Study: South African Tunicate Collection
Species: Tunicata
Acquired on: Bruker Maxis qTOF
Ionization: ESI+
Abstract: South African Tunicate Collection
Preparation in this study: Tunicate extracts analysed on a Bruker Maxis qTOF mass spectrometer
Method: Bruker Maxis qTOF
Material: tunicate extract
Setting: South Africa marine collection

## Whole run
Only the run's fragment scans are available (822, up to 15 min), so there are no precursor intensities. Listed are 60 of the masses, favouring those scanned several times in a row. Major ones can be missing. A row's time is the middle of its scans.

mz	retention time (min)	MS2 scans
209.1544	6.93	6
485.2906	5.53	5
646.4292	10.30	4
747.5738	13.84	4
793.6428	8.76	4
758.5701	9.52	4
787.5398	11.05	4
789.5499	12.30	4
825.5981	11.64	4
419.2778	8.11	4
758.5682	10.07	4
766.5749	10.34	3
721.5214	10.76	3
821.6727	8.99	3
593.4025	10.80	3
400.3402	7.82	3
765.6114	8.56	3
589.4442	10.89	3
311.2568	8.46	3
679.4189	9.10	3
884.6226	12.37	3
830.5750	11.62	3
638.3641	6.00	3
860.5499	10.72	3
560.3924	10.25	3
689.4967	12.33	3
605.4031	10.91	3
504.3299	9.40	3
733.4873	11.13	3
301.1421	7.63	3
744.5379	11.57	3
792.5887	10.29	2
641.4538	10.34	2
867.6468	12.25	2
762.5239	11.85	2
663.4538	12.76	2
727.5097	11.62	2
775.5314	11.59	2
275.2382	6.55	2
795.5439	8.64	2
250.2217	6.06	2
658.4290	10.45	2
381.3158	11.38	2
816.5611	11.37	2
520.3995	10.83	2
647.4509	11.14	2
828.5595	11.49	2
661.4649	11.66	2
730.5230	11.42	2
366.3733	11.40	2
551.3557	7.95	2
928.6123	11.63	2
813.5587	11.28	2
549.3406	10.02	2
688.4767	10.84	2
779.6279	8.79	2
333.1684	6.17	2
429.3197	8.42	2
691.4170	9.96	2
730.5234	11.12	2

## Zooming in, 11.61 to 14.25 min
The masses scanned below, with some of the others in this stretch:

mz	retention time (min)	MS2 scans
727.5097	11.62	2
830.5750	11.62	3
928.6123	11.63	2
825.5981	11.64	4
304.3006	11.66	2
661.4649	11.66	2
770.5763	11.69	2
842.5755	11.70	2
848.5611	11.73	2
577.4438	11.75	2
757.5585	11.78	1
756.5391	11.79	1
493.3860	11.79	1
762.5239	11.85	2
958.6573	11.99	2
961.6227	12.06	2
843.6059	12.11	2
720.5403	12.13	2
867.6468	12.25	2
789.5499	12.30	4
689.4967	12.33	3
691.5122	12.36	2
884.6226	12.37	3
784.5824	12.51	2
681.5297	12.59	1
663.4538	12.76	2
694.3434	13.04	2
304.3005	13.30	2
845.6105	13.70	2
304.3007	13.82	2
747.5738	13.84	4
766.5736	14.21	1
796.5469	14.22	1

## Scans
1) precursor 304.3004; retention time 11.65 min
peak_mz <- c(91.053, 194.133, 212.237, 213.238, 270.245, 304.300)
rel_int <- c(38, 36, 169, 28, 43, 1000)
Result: The ion is C21H38N+. Confidence 1.00. Class: Benzene and substituted derivatives.
Peaks:
  91.053 = C7H7+
  212.237 = C14H30N+ (C7H8 lost)
  304.300 = C21H38N+ precursor

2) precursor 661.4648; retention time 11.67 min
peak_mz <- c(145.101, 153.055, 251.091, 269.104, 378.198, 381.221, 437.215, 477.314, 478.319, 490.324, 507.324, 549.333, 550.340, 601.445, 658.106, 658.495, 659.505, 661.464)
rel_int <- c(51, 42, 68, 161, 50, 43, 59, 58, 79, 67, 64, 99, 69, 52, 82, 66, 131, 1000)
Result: Precursor loses C2H4O2 to 601.445. By mass alone: 145.101 C11H13+.

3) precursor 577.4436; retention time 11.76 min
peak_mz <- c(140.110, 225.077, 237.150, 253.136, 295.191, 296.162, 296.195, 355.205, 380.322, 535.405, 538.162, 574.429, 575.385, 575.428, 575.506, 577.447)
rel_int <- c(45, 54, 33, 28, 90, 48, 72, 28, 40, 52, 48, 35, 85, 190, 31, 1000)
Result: Best ion formula, uncertain: C35H61O6+. A better scan would help confirm this.

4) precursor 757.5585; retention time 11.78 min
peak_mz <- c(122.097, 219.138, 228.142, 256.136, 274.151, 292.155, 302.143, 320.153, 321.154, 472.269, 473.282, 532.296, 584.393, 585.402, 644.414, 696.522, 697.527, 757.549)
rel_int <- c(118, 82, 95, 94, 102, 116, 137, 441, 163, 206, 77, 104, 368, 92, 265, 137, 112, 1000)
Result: By mass alone: 122.097 C8H12N+.

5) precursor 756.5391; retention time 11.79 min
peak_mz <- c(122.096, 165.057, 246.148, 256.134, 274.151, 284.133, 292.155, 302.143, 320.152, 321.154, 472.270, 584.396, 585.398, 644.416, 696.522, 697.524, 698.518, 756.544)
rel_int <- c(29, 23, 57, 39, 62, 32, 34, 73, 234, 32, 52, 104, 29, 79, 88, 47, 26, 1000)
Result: Precursor loses C2H4O2 to 696.522. By mass alone: 122.096 C8H12N+.

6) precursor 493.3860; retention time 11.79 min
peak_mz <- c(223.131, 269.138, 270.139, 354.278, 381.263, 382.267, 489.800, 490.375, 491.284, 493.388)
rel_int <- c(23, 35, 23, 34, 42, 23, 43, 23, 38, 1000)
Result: Best ion formula, uncertain: C28H54NaO5+. A better scan would help confirm this.

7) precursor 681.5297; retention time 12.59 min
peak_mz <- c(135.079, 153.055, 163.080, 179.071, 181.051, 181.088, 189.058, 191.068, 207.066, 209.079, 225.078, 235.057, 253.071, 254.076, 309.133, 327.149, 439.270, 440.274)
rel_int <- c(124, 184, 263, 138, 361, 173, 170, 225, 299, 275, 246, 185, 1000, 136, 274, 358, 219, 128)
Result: Best ion formula, uncertain: C40H73O8+. Confidence 0.51.
Peaks:
  153.055 = C8H9O3+
  179.071 = C10H11O3+
  181.051 = C9H9O4+
  181.088 = C10H13O3+
  207.066 = C11H11O4+
  225.078 = C11H13O5+
  253.071 = C12H13O6+
  309.133 = C16H21O6+
  439.270 = C24H39O7+

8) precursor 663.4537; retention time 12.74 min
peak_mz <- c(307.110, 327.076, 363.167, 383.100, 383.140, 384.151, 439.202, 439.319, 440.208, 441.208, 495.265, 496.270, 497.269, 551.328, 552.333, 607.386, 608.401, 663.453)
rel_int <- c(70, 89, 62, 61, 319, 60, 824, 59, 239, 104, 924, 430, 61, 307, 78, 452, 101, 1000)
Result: Neutral formula C42H63O4P ([M+H]+); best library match Tris(2,4-di-tert-butylphenyl)phosphate, SMILES CC(C)(C)c1ccc(OP(=O)(Oc2ccc(C(C)(C)C)cc2C(C)(C)C)Oc2ccc(C(C)(C)C)cc2C(C)(C)C)c(C(C)(C)C)c1.
Peaks:
  327.076 = C18H16O4P+
  383.140 = C22H24O4P+
  439.202 = C26H32O4P+
  495.265 = C30H40O4P+
  551.328 = C34H48O4P+
  663.453 = C42H64O4P+ precursor

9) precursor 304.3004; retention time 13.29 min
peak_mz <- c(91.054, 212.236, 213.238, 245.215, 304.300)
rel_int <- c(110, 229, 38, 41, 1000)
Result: Benzododecinium, CCCCCCCCCCCC[N+](C)(C)Cc1ccccc1 or a close isomer (C21H38N, [M]+). Confidence 0.96.
Peaks:
  91.054 = C7H7+
  212.236 = C14H30N+ (C7H8 lost)
  304.300 = C21H38N+ precursor

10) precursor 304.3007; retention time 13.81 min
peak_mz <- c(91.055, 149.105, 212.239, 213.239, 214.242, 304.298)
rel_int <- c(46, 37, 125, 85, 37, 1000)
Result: The ion is C21H38N+. Confidence 1.00.
Peaks:
  91.055 = C7H7+
  212.239 = C14H30N+ (C7H8 lost)
  304.298 = C21H38N+ precursor

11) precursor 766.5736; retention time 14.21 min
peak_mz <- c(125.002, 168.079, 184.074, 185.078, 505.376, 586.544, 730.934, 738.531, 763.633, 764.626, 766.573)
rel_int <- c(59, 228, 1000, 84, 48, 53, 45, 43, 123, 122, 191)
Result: Level 3: PC O-36:5 | C44H80NO7P | [M+H]+.
Peaks:
  168.079 = C5H15NO3P+
  184.074 = C5H15NO4P+
  766.573 = C44H81NO7P+ precursor

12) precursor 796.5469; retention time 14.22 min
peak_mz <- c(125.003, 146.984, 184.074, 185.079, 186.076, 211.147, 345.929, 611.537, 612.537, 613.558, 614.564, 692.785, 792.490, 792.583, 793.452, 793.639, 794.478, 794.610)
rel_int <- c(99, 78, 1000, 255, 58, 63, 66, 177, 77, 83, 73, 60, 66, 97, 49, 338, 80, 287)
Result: Likely formula C44H78NO9P ([M+H]+, ion C44H79NO9P+). Confidence 0.83. Class: Glycerophospholipids.
Peaks:
  146.984 = C4H4O4P+
  184.074 = C5H15NO4P+
  612.537 = C40H70NO3+
  613.558 = C41H73O3+

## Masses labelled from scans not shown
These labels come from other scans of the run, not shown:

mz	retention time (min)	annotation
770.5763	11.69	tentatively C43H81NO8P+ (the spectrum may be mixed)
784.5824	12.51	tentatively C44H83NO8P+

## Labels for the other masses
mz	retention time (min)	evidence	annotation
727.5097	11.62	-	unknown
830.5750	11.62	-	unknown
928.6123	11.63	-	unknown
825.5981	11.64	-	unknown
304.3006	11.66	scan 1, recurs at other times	C21H38N+ (perhaps background, or a peak's tail)
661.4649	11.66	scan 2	unknown
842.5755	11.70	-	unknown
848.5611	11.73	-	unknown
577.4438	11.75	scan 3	tentatively C35H61O6+
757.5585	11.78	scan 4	unknown
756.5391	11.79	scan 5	unknown
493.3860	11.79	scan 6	tentatively C28H54NaO5+
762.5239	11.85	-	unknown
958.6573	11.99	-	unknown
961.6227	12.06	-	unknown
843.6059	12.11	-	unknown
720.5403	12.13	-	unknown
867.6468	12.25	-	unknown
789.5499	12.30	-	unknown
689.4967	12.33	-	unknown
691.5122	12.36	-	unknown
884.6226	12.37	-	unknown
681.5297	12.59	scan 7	tentatively C40H73O8+
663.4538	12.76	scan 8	putatively Tris(2,4-di-tert-butylphenyl)phosphate, C42H63O4P [M+H]+, usually a lab contaminant
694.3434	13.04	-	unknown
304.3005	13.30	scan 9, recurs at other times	Benzododecinium or an isomer, C21H38N [M]+, usually a lab contaminant (perhaps background, or a peak's tail)
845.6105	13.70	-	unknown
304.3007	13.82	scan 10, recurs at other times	C21H38N+ (perhaps background, or a peak's tail)
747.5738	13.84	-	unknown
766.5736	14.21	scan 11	PC O-36:5, C44H80NO7P [M+H]+
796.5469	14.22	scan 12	probably C44H78NO9P [M+H]+